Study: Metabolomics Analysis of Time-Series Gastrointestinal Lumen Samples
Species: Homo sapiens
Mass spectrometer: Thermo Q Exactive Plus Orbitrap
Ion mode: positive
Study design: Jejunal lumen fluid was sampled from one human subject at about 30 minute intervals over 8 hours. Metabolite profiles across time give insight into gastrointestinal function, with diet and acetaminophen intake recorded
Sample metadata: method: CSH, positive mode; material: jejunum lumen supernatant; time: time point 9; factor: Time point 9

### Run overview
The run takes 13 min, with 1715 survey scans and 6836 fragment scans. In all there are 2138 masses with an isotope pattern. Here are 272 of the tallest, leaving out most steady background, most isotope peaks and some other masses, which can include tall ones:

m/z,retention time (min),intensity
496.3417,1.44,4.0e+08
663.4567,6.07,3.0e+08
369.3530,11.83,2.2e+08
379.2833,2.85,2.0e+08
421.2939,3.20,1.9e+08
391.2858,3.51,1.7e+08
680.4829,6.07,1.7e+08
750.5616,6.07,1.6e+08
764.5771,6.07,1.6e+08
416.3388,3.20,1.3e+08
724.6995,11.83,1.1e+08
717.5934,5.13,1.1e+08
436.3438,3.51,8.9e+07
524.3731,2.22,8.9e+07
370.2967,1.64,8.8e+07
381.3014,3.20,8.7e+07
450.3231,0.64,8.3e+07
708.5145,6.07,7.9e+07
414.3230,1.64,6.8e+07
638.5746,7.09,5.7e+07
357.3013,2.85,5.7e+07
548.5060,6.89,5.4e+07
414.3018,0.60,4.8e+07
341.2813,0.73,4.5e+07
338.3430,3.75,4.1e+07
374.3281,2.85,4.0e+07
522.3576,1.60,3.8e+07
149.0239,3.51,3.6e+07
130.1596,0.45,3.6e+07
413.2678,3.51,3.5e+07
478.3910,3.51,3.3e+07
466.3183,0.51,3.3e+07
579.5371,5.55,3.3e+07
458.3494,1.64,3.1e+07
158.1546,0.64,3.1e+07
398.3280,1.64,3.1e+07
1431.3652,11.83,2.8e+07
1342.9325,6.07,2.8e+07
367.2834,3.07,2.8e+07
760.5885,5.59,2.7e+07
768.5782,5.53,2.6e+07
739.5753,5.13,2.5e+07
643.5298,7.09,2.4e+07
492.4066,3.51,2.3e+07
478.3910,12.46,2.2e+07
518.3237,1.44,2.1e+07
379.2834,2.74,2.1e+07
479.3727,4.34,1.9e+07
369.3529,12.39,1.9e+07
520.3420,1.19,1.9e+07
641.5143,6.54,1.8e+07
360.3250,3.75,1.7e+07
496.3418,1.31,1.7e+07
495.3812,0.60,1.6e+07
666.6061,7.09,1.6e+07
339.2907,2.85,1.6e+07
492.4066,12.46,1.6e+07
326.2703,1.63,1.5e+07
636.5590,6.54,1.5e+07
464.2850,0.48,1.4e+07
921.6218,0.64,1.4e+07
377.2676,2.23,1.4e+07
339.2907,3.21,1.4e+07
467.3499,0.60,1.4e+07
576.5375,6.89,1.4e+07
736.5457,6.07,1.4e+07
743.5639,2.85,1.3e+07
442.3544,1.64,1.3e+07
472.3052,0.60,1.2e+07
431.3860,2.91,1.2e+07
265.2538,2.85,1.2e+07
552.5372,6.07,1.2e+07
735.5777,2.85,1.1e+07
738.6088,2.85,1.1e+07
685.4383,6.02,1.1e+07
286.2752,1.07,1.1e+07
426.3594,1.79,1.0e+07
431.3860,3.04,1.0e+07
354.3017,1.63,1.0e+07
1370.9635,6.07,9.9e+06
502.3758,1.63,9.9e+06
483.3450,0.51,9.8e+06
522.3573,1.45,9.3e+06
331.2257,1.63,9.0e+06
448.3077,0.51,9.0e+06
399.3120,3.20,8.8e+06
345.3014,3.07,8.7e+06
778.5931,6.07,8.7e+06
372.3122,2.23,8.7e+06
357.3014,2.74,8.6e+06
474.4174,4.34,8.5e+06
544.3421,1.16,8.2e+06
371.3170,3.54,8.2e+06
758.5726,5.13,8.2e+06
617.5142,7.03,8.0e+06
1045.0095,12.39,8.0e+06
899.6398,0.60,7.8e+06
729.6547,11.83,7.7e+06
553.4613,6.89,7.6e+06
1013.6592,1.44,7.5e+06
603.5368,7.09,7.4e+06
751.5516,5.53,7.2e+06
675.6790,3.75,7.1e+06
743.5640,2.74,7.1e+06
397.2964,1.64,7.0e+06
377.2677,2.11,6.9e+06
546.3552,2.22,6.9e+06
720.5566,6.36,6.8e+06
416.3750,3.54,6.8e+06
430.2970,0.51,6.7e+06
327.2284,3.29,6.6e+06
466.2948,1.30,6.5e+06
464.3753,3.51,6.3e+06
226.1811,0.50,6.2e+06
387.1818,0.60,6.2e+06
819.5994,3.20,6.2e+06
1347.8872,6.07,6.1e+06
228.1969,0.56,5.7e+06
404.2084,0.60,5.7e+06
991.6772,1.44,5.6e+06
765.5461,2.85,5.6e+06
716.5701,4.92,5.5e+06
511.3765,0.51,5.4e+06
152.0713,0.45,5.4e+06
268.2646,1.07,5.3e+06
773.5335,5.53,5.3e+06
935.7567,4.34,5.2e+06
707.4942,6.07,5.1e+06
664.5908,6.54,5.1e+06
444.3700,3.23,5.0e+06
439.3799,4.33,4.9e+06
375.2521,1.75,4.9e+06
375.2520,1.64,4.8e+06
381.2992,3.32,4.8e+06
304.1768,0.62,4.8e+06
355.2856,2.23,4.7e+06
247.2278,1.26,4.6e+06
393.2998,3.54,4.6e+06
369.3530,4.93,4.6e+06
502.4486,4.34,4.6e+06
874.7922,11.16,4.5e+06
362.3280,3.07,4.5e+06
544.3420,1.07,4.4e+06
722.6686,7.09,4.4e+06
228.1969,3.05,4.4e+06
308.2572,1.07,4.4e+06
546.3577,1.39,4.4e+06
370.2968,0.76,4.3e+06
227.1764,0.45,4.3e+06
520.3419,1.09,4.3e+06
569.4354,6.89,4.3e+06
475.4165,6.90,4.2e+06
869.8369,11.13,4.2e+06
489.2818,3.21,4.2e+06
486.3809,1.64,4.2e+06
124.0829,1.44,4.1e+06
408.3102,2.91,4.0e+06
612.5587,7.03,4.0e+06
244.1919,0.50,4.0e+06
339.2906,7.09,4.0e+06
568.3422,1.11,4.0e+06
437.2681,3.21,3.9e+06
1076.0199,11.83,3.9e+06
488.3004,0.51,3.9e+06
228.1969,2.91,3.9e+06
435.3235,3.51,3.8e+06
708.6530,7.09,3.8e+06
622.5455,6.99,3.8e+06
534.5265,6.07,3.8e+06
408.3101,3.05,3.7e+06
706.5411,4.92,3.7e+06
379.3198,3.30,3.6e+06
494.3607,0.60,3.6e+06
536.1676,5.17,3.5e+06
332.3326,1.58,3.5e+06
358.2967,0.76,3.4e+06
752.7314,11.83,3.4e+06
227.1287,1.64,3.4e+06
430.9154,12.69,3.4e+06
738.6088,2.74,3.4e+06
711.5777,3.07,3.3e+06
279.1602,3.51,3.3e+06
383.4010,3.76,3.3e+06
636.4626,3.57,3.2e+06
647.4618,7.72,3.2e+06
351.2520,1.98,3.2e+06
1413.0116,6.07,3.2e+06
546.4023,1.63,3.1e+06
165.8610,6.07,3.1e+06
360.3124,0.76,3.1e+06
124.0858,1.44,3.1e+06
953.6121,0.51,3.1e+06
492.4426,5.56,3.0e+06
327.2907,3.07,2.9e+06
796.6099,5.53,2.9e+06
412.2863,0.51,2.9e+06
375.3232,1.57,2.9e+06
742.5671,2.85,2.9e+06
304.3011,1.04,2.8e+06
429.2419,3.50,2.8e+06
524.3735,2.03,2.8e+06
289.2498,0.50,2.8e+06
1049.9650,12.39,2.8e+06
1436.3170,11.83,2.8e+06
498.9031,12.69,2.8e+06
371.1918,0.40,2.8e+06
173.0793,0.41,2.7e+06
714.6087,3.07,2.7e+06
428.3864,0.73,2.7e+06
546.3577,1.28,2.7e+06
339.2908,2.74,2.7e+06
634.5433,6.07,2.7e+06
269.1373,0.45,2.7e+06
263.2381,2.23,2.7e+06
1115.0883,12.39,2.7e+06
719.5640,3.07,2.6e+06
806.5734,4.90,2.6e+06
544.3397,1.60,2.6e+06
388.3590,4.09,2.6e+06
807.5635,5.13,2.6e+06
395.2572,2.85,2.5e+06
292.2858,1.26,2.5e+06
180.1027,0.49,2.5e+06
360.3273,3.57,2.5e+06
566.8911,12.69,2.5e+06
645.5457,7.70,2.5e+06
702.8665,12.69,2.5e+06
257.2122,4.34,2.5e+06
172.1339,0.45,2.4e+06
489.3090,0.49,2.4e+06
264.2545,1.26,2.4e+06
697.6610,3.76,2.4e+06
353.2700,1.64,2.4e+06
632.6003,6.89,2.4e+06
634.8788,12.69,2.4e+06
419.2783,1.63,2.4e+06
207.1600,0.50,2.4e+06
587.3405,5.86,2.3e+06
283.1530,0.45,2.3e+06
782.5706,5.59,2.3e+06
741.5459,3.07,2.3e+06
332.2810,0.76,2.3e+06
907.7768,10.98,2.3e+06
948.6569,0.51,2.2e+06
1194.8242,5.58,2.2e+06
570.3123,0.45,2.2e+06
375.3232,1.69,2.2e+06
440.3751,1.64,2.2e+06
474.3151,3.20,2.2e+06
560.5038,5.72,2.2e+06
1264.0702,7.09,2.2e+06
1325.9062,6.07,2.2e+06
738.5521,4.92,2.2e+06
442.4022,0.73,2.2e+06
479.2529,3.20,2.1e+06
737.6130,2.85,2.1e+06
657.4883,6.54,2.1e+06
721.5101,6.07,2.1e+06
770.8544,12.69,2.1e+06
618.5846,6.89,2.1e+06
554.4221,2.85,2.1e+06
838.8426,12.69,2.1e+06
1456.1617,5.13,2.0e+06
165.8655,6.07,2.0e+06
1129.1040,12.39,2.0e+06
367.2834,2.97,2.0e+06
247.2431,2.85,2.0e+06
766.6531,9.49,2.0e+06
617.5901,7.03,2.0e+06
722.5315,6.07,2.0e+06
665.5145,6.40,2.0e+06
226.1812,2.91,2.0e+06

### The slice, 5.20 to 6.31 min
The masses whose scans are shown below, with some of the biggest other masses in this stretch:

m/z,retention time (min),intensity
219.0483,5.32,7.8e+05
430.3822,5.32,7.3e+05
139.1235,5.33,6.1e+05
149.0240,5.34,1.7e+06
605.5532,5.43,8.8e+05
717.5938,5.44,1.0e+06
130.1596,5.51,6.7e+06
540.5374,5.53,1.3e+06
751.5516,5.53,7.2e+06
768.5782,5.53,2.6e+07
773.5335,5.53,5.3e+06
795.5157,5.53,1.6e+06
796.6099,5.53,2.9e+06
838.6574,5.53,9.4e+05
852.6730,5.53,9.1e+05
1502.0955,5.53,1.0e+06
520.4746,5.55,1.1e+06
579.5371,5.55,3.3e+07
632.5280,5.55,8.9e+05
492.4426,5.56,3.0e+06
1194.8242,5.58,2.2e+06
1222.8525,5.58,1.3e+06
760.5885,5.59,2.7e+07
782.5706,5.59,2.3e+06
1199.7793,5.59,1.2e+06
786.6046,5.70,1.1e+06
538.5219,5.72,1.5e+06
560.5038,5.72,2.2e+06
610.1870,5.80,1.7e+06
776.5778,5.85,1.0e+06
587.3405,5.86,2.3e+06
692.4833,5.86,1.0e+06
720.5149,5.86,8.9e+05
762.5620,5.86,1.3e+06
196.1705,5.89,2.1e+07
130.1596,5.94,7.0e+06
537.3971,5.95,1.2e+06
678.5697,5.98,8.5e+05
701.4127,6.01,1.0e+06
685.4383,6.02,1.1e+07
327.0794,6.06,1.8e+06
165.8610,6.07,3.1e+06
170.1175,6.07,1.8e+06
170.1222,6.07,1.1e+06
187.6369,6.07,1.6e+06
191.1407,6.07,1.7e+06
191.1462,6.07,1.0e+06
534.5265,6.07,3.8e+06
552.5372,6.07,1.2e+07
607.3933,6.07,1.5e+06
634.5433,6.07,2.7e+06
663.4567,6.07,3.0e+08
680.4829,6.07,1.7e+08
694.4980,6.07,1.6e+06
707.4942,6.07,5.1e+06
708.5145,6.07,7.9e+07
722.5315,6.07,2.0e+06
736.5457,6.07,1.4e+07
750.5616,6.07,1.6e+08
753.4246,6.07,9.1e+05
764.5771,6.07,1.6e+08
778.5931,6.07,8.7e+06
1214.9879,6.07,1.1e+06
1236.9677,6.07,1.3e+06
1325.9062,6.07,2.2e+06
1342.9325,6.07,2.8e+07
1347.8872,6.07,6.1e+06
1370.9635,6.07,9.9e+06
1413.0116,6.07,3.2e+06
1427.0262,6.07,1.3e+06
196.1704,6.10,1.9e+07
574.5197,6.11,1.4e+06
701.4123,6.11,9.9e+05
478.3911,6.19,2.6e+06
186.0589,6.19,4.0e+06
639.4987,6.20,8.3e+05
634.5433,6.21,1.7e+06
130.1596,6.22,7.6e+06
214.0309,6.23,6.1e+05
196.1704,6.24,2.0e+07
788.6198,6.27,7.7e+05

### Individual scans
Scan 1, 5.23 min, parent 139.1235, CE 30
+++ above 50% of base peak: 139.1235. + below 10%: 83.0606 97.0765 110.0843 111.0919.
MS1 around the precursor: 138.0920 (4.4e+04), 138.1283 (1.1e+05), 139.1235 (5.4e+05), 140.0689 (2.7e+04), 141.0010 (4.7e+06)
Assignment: Ion formula C8H15N2+; adduct and structure open. Estimated probability 0.99.
Peak formulas, by exact mass: 83.0606 C4H7N2+ (loss of C4H8) | 97.0765 C5H9N2+ (loss of C3H6) | 111.0919 C6H11N2+ (loss of C2H4) | 139.1235 C8H15N2+ precursor

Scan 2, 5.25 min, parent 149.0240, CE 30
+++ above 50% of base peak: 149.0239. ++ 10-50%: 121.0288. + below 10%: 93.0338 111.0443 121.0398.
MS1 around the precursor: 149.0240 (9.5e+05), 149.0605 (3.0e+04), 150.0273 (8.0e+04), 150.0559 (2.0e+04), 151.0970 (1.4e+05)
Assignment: Ion formula C8H5O3+; adduct and structure open. May be an in-source fragment. Estimated probability 1.00.
Peak formulas, by exact mass: 93.0338 C6H5O+ (loss of C2O2) | 121.0288 C7H5O2+ (loss of CO) | 149.0239 C8H5O3+ precursor

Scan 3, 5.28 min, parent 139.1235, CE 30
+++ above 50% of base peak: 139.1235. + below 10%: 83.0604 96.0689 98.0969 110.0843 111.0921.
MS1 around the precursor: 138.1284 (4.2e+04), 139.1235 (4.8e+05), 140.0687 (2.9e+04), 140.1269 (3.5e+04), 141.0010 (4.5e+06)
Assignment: Ion formula C8H15N2+; adduct and structure open. Estimated probability 0.99.
Peak formulas, by exact mass: 83.0604 C4H7N2+ (loss of C4H8) | 98.0969 C6H12N+ (loss of C2H3N) | 111.0921 C6H11N2+ (loss of C2H4) | 139.1235 C8H15N2+ precursor

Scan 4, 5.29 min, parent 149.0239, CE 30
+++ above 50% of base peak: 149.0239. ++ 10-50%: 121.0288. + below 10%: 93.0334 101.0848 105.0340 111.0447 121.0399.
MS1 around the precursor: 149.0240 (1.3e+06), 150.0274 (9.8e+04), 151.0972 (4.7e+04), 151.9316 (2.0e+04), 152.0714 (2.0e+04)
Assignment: Ion formula C8H5O3+; adduct and structure open. May be an in-source fragment. Estimated probability 1.00.
Peak formulas, by exact mass: 93.0334 C6H5O+ (loss of C2O2) | 105.0340 C7H5O+ (loss of CO2) | 121.0288 C7H5O2+ (loss of CO) | 149.0239 C8H5O3+ precursor

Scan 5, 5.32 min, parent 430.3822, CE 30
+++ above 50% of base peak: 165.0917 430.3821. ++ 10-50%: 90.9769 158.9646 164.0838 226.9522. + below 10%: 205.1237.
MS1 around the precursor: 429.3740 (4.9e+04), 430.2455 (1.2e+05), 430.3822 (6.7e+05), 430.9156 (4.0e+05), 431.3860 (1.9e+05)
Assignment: Small ions: 165.0917 C10H13O2+. Ranked ion formulas (unconfirmed): C25H53NO2P+ 0.11. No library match.

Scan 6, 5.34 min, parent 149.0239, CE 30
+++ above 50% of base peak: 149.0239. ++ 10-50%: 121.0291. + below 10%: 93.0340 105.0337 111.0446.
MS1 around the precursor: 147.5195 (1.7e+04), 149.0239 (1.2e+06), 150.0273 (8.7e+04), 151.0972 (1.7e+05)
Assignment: Ion formula C8H5O3+; adduct and structure open. May be an in-source fragment. Estimated probability 1.00.
Peak formulas, by exact mass: 93.0340 C6H5O+ (loss of C2O2) | 105.0337 C7H5O+ (loss of CO2) | 121.0291 C7H5O2+ (loss of CO) | 149.0239 C8H5O3+ precursor

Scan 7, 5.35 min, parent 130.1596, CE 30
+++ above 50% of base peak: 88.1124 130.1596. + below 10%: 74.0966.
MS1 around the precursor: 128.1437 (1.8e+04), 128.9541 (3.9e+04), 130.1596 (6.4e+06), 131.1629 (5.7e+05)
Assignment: Ion formula C8H20N+; adduct and structure open. Estimated probability 1.00. Likely class: Organonitrogen compounds.
Peak formulas, by exact mass: 74.0966 C4H12N+ (loss of C4H8) | 88.1124 C5H14N+ (loss of C3H6) | 130.1596 C8H20N+ precursor

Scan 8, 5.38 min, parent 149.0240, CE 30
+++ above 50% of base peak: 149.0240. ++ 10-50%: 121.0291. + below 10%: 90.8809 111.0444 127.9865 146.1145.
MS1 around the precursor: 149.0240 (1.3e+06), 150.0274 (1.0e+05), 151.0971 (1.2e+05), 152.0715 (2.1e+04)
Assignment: Ion formula C8H5O3+; adduct and structure open. May be an in-source fragment. Estimated probability 0.99.
Peak formulas, by exact mass: 121.0291 C7H5O2+ (loss of CO) | 149.0240 C8H5O3+ precursor

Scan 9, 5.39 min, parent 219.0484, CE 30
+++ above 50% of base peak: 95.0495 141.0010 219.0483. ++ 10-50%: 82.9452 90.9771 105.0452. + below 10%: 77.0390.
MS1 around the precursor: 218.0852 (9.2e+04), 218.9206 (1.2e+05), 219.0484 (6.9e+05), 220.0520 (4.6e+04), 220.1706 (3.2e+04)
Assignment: Diphenylsulfone, O=S(=O)(c1ccccc1)c1ccccc1; C12H10O2S, [M+H]+. No standard was run. Estimated probability 0.91. Likely class: Benzene and substituted derivatives.
Candidates for C12H10O2S [M+H]+, with the chance of each: Diphenylsulfone, O=S(=O)(c1ccccc1)c1ccccc1, p=0.91 | not listed, p=0.09
Peak formulas, by exact mass: 77.0390 C6H5+ phenyl | 95.0495 C6H7O+ | 141.0010 C6H5O2S+ (*S(=O)(=O)c1ccccc1) | 219.0483 C12H11O2S+ precursor

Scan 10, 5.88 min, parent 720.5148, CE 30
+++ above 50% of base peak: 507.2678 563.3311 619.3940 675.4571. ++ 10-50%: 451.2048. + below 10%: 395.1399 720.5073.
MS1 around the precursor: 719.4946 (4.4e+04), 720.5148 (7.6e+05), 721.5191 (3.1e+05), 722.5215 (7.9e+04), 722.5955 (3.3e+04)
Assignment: Mass differences fit C2H7N to 675.4571. Ranked ion formulas (unconfirmed): C45H71NO4P+ 0.35. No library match.

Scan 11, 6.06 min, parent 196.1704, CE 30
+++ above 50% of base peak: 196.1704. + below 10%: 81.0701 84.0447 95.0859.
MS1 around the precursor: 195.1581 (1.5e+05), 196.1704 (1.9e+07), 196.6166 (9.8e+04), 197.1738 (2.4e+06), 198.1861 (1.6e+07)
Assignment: Ion formula C12H22NO+; adduct and structure open. Estimated probability 1.00.
Peak formulas, by exact mass: 81.0701 C6H9+ | 84.0447 C4H6NO+ | 95.0859 C7H11+ | 196.1704 C12H22NO+ precursor

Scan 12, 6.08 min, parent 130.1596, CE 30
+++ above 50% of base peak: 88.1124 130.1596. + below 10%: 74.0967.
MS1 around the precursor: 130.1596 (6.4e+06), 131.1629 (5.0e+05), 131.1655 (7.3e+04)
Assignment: Ion formula C8H20N+; adduct and structure open. Estimated probability 1.00. Likely class: Organonitrogen compounds.
Peak formulas, by exact mass: 74.0967 C4H12N+ (loss of C4H8) | 88.1124 C5H14N+ (loss of C3H6) | 130.1596 C8H20N+ precursor

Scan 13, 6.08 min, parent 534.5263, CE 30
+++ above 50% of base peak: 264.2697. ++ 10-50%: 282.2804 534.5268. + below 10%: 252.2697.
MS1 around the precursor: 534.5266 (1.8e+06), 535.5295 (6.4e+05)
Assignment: [M+H-H2O]+ of Cer 18:1;O2/17:0, C35H69NO3 (rule-based lipid annotation). Double-bond positions are not determined.
Peak formulas, by exact mass: 252.2697 C17H34N+ | 264.2697 C18H34N+ | 282.2804 C18H36NO+ | 534.5268 C35H68NO2+ precursor

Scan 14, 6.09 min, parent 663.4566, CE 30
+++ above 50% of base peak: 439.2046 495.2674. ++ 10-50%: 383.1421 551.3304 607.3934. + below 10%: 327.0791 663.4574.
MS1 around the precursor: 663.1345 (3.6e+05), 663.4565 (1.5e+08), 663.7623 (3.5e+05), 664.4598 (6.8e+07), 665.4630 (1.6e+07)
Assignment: Tris(2,4-di-tert-butylphenyl)phosphate, C42H63O4P, [M+H]+, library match (level 2). SMILES CC(C)(C)c1ccc(OP(=O)(Oc2ccc(C(C)(C)C)cc2C(C)(C)C)Oc2ccc(C(C)(C)C)cc2C(C)(C)C)c(C(C)(C)C)c1. Class: Organic acids and derivatives > Organic phosphoric acids and derivatives.
Peak formulas, by exact mass: 383.1421 C22H24O4P+ | 439.2046 C26H32O4P+ | 495.2674 C30H40O4P+ | 551.3304 C34H48O4P+ | 607.3934 C38H56O4P+ (loss of C4H8) | 663.4574 C42H64O4P+ precursor

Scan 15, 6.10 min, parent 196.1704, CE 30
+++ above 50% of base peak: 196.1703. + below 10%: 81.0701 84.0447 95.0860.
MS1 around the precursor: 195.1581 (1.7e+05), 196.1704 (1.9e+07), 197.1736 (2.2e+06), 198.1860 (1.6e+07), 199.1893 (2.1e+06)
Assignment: Ion formula C12H22NO+; adduct and structure open. Estimated probability 1.00.
Peak formulas, by exact mass: 81.0701 C6H9+ | 84.0447 C4H6NO+ | 95.0860 C7H11+ | 196.1703 C12H22NO+ precursor

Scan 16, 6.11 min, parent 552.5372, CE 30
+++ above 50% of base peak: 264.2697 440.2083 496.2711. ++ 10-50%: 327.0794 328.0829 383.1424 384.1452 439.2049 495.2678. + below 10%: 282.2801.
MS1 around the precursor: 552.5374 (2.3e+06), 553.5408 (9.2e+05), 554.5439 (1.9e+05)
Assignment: Elutes with scan 13, and together they fit one molecule, C35H69NO3, as [M+H-H2O]+ there and [M+H]+ here. ceramide; Cer 18:1;O2/17:0; C35H69NO3; [M+H]+. Double-bond positions are not determined.
Peak formulas, by exact mass: 264.2697 C18H34N+ | 282.2801 C18H36NO+

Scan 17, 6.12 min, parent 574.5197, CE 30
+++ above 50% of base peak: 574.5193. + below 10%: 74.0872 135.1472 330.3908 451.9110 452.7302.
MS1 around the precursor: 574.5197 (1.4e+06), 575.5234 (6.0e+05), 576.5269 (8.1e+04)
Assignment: Ion formula C35H69NNaO3+; adduct and structure open. Another ion of the same compound would help confirm this.

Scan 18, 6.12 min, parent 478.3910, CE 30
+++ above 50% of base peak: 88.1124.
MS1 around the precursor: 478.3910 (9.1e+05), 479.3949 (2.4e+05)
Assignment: Tentative composition C29H52NO4+. Estimated probability 0.89.
Peak formulas, by exact mass: 88.1124 C5H14N+

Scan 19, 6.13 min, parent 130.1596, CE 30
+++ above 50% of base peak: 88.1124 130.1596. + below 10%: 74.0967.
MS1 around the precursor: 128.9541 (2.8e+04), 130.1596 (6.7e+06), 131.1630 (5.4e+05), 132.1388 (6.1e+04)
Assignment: Ion formula C8H20N+; adduct and structure open. Estimated probability 1.00. Likely class: Organonitrogen compounds.
Peak formulas, by exact mass: 74.0967 C4H12N+ (loss of C4H8) | 88.1124 C5H14N+ (loss of C3H6) | 130.1596 C8H20N+ precursor

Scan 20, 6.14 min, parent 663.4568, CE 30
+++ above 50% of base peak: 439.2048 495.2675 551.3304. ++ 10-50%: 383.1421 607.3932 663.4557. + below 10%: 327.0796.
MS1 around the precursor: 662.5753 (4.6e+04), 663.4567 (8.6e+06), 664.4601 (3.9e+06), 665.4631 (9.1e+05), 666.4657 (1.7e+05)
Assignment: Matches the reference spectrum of Tris(2,4-di-tert-butylphenyl)phosphate. Formula C42H63O4P, ion [M+H]+, structure CC(C)(C)c1ccc(OP(=O)(Oc2ccc(C(C)(C)C)cc2C(C)(C)C)Oc2ccc(C(C)(C)C)cc2C(C)(C)C)c(C(C)(C)C)c1. Isomers are not excluded. (Organic acids and derivatives > Organic phosphoric acids and derivatives).
Peak formulas, by exact mass: 383.1421 C22H24O4P+ | 439.2048 C26H32O4P+ | 495.2675 C30H40O4P+ | 551.3304 C34H48O4P+ | 607.3932 C38H56O4P+ (loss of C4H8) | 663.4557 C42H64O4P+ precursor

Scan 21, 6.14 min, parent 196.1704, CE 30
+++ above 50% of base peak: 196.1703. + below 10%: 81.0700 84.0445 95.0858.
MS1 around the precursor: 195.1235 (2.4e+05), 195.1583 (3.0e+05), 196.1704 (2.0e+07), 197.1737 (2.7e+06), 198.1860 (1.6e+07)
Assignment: Ion formula C12H22NO+; adduct and structure open. Estimated probability 1.00.
Peak formulas, by exact mass: 81.0700 C6H9+ | 84.0445 C4H6NO+ | 95.0858 C7H11+ | 196.1703 C12H22NO+ precursor

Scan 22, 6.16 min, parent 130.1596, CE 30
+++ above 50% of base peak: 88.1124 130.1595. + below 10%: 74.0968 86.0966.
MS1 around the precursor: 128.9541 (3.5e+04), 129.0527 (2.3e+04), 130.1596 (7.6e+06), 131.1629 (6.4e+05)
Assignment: Ion formula C8H20N+; adduct and structure open. Estimated probability 1.00. Likely class: Organonitrogen compounds.
Peak formulas, by exact mass: 74.0968 C4H12N+ (loss of C4H8) | 86.0966 C5H12N+ (loss of C3H8) | 88.1124 C5H14N+ (loss of C3H6) | 130.1595 C8H20N+ precursor

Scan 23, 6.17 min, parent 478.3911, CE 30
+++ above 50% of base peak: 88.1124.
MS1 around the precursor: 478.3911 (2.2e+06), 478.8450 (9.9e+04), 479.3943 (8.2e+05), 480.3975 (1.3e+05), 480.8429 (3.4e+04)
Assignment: Ion formula C29H52NO4+; adduct and structure open. Estimated probability 0.93. Likely class: Steroids and steroid derivatives.
Peak formulas, by exact mass: 88.1124 C5H14N+

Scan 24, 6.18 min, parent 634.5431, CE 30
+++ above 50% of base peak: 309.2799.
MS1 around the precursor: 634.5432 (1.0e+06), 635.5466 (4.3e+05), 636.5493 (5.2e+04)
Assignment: Ion C39H72NO5+, likely [M+NH4]+ of C39H68O5; structure open. Estimated probability 0.83.
Candidates for C39H68O5 [M+NH4]+, with the chance of each: CCCCCCCCC=CCCCCCCCC(=O)OCCOCCOCCOc1ccc(CCCCCCCCC)cc1 (in silico), p=0.15 | not listed, p=0.85
Peak formulas, by exact mass: 309.2799 C20H37O2+

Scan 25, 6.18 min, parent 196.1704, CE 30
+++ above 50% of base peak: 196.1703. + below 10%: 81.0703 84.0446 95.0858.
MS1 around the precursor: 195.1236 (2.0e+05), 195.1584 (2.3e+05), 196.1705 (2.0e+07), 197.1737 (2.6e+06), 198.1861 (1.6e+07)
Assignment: Ion formula C12H22NO+; adduct and structure open. Estimated probability 1.00.
Peak formulas, by exact mass: 81.0703 C6H9+ | 84.0446 C4H6NO+ | 95.0858 C7H11+ | 196.1703 C12H22NO+ precursor

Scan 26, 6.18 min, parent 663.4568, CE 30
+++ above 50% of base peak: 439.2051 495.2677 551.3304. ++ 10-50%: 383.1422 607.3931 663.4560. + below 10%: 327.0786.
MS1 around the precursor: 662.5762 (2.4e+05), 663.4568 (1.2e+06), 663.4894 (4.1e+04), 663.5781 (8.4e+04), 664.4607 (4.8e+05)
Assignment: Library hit: Tris(2,4-di-tert-butylphenyl)phosphate; C42H63O4P; [M+H]+; C(C)(C)(C)c1ccc(OP(=O)(Oc2ccc(C(C)(C)C)cc2C(C)(C)C)Oc2ccc(C(C)(C)C)cc2C(C)(C)C)c(C(C)(C)C)c1. No standard was run, so an isomer is possible. Class: Organic phosphoric acids and derivatives.
Peak formulas, by exact mass: 383.1422 C22H24O4P+ | 439.2051 C26H32O4P+ | 495.2677 C30H40O4P+ | 551.3304 C34H48O4P+ | 607.3931 C38H56O4P+ (loss of C4H8) | 663.4560 C42H64O4P+ precursor

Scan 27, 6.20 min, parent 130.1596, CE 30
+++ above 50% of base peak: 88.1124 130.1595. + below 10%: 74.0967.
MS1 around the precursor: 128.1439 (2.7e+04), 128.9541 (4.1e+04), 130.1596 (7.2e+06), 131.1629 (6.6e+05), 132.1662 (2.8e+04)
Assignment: Ion formula C8H20N+; adduct and structure open. Estimated probability 1.00. Likely class: Organonitrogen compounds.
Peak formulas, by exact mass: 74.0967 C4H12N+ (loss of C4H8) | 88.1124 C5H14N+ (loss of C3H6) | 130.1595 C8H20N+ precursor

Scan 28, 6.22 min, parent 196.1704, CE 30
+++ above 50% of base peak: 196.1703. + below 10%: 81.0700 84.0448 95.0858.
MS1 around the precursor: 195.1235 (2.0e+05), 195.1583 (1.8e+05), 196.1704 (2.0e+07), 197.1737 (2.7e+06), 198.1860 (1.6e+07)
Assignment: Ion formula C12H22NO+; adduct and structure open. Estimated probability 1.00.
Peak formulas, by exact mass: 81.0700 C6H9+ | 84.0448 C4H6NO+ | 95.0858 C7H11+ | 196.1703 C12H22NO+ precursor

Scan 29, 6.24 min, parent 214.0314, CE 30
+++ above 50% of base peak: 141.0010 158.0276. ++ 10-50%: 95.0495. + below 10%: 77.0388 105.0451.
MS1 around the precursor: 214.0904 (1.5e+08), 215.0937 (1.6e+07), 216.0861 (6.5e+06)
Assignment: Formula: undetermined. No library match. The spectrum may be mixed.

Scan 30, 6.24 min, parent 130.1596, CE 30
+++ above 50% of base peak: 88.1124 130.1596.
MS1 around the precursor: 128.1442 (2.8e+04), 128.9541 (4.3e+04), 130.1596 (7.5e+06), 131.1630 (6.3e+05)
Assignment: Ion formula C8H20N+; adduct and structure open. Estimated probability 1.00. Likely class: Organonitrogen compounds.
Peak formulas, by exact mass: 88.1124 C5H14N+ (loss of C3H6) | 130.1596 C8H20N+ precursor

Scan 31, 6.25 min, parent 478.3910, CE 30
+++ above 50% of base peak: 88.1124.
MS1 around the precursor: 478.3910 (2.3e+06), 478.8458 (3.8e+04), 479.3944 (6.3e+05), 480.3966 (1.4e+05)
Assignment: Ion formula C29H52NO4+; adduct and structure open. Estimated probability 0.93. Likely class: Steroids and steroid derivatives.
Peak formulas, by exact mass: 88.1124 C5H14N+

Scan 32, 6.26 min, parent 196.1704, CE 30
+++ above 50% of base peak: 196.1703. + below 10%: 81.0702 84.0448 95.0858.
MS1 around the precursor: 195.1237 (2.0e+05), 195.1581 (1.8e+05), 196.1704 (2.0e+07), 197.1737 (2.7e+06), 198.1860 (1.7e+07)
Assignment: Ion formula C12H22NO+; adduct and structure open. Estimated probability 1.00.
Peak formulas, by exact mass: 81.0702 C6H9+ | 84.0448 C4H6NO+ | 95.0858 C7H11+ | 196.1703 C12H22NO+ precursor

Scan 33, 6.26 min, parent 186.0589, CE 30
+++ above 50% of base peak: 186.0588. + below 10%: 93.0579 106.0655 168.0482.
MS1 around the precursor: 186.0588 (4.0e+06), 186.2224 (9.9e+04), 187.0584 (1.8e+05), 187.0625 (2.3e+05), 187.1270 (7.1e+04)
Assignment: Tentative composition C8H12NO2S+. This spectrum alone may not be enough to confirm it. Estimated probability 0.74.
Peak formulas, by exact mass: 93.0579 C6H7N+• | 106.0655 C7H8N+ (loss of CH4O2S) | 168.0482 C8H10NOS+ (loss of H2O) | 186.0588 C8H12NO2S+ precursor

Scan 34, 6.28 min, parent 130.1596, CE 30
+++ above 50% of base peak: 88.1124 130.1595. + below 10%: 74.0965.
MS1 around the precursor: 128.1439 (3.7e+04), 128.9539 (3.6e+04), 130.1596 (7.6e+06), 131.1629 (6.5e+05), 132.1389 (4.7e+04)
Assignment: Ion formula C8H20N+; adduct and structure open. Estimated probability 1.00. Likely class: Organonitrogen compounds.
Peak formulas, by exact mass: 74.0965 C4H12N+ (loss of C4H8) | 88.1124 C5H14N+ (loss of C3H6) | 130.1595 C8H20N+ precursor

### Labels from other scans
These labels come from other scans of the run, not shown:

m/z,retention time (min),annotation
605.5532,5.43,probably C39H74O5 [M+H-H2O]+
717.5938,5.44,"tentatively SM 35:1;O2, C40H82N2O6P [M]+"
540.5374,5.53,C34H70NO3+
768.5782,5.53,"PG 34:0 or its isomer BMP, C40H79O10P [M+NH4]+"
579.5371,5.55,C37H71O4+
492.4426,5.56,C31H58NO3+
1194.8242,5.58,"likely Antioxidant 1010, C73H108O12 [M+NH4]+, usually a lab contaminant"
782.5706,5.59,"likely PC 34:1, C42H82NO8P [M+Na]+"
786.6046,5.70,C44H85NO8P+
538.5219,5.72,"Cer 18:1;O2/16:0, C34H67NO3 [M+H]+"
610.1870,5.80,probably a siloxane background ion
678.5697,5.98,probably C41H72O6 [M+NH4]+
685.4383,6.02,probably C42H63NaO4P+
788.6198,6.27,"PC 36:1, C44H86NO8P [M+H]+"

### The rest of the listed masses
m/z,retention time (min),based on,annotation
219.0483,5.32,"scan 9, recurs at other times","Diphenylsulfone, C12H10O2S [M+H]+, usually a lab contaminant (perhaps background, or a peak's tail)"
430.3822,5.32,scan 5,unassigned
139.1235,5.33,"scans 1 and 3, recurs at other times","C8H15N2+ (perhaps background, or a peak's tail)"
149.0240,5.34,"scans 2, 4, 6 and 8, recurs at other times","C8H5O3+ (perhaps background, or a peak's tail)"
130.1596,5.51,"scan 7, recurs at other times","C8H20N+ (perhaps background, or a peak's tail)"
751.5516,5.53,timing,probably [M+H]+ of the molecule that gives 768.5782 (PG 34:0 or its isomer BMP)
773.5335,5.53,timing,probably [M+Na]+ of the molecule that gives 768.5782 (PG 34:0 or its isomer BMP)
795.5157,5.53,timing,probably [M+2Na-H]+ of the molecule that gives 768.5782 (PG 34:0 or its isomer BMP)
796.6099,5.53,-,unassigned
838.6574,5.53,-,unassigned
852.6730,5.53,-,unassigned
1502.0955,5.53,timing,probably [2M+H]+ of the molecule that gives 768.5782 (PG 34:0 or its isomer BMP)
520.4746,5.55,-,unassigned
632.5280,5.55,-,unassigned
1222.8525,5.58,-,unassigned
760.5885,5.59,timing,probably [M+H]+ of the molecule that gives 782.5706 (likely PC 34:1)
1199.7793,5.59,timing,"probably [M+Na]+ of the molecule that gives 1194.8242 (likely Antioxidant 1010), usually a lab contaminant"
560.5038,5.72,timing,probably [M+Na]+ of the molecule that gives 538.5219 (Cer 18:1;O2/16:0)
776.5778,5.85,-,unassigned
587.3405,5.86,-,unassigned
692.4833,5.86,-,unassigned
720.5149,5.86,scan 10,unassigned
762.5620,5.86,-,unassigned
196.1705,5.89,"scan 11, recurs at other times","C12H22NO+ (perhaps background, or a peak's tail)"
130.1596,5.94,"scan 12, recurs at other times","C8H20N+ (perhaps background, or a peak's tail)"
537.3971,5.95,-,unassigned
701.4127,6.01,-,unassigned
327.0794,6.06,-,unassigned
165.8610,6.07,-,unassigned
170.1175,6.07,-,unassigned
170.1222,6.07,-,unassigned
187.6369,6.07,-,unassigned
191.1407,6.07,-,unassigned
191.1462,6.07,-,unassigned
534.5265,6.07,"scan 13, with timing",probably [M+H-H2O]+ of the molecule that gives 552.5372 (Cer 18:1;O2/17:0)
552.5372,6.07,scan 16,"Cer 18:1;O2/17:0, C35H69NO3 [M+H]+"
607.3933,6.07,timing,"probably an in-source fragment of the molecule that gives 663.4567 (putatively Tris(2,4-di-tert-butylphenyl)phosphate), usually a lab contaminant"
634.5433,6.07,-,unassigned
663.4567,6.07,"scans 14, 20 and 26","putatively Tris(2,4-di-tert-butylphenyl)phosphate, C42H63O4P [M+H]+, usually a lab contaminant"
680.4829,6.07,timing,"probably [M+NH4]+ of the molecule that gives 663.4567 (putatively Tris(2,4-di-tert-butylphenyl)phosphate), usually a lab contaminant"
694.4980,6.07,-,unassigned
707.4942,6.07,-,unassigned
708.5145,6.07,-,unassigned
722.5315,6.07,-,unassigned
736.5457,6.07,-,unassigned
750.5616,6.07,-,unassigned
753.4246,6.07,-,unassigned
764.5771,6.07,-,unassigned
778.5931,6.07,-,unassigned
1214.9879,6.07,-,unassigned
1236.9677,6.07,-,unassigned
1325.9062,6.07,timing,"probably [2M+H]+ of the molecule that gives 663.4567 (putatively Tris(2,4-di-tert-butylphenyl)phosphate), usually a lab contaminant"
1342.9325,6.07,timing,"probably [2M+NH4]+ of the molecule that gives 663.4567 (putatively Tris(2,4-di-tert-butylphenyl)phosphate), usually a lab contaminant"
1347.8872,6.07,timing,"probably [2M+Na]+ of the molecule that gives 663.4567 (putatively Tris(2,4-di-tert-butylphenyl)phosphate), usually a lab contaminant"
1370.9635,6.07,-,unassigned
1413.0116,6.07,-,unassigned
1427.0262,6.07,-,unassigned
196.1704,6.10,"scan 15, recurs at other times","C12H22NO+ (perhaps background, or a peak's tail)"
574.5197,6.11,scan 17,probably C35H69NNaO3+
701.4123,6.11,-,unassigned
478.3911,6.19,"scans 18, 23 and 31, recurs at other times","tentatively C29H52NO4+ (perhaps background, or a peak's tail)"
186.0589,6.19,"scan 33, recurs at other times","tentatively C8H12NO2S+ (perhaps background, or a peak's tail)"
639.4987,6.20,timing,probably [M+Na]+ of the molecule that gives 634.5433 (C39H68O5)
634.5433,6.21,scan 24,probably C39H68O5 [M+NH4]+
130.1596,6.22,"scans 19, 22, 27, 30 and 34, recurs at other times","C8H20N+ (perhaps background, or a peak's tail)"
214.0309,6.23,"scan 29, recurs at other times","unassigned (perhaps background, or a peak's tail)"
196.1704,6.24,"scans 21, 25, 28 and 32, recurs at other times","C12H22NO+ (perhaps background, or a peak's tail)"

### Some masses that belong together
- At 5.53 min, 5 masses probably come from one molecule, PG 34:0 or its isomer BMP (C40H79O10P): 768.5782 [M+NH4]+, 751.5516 [M+H]+, 773.5335 [M+Na]+, 795.5157 [M+2Na-H]+ and 1502.0955 [2M+H]+.
- At 5.58 min, 2 masses probably come from one molecule, likely Antioxidant 1010 (C73H108O12), usually a lab contaminant: 1194.8242 [M+NH4]+ and 1199.7793 [M+Na]+.
- At 5.59 min, 2 masses probably come from one molecule, likely PC 34:1 (C42H82NO8P): 782.5706 [M+Na]+ and 760.5885 [M+H]+.
- At 5.72 min, 2 masses probably come from one molecule, Cer 18:1;O2/16:0 (C34H67NO3): 538.5219 [M+H]+ and 560.5038 [M+Na]+.
- At 6.07 min, 6 masses probably come from one molecule, putatively Tris(2,4-di-tert-butylphenyl)phosphate (C42H63O4P), usually a lab contaminant: 663.4567 [M+H]+, 680.4829 [M+NH4]+, 1325.9062 [2M+H]+, 1347.8872 [2M+Na]+, 1342.9325 [2M+NH4]+ and 607.3933 fragment.
- At 6.07 min, 2 masses probably come from one molecule, Cer 18:1;O2/17:0 (C35H69NO3): 552.5372 [M+H]+ and 534.5265 [M+H-H2O]+.
- At 6.21 min, 2 masses probably come from one molecule, C39H68O5: 634.5433 [M+NH4]+ and 639.4987 [M+Na]+.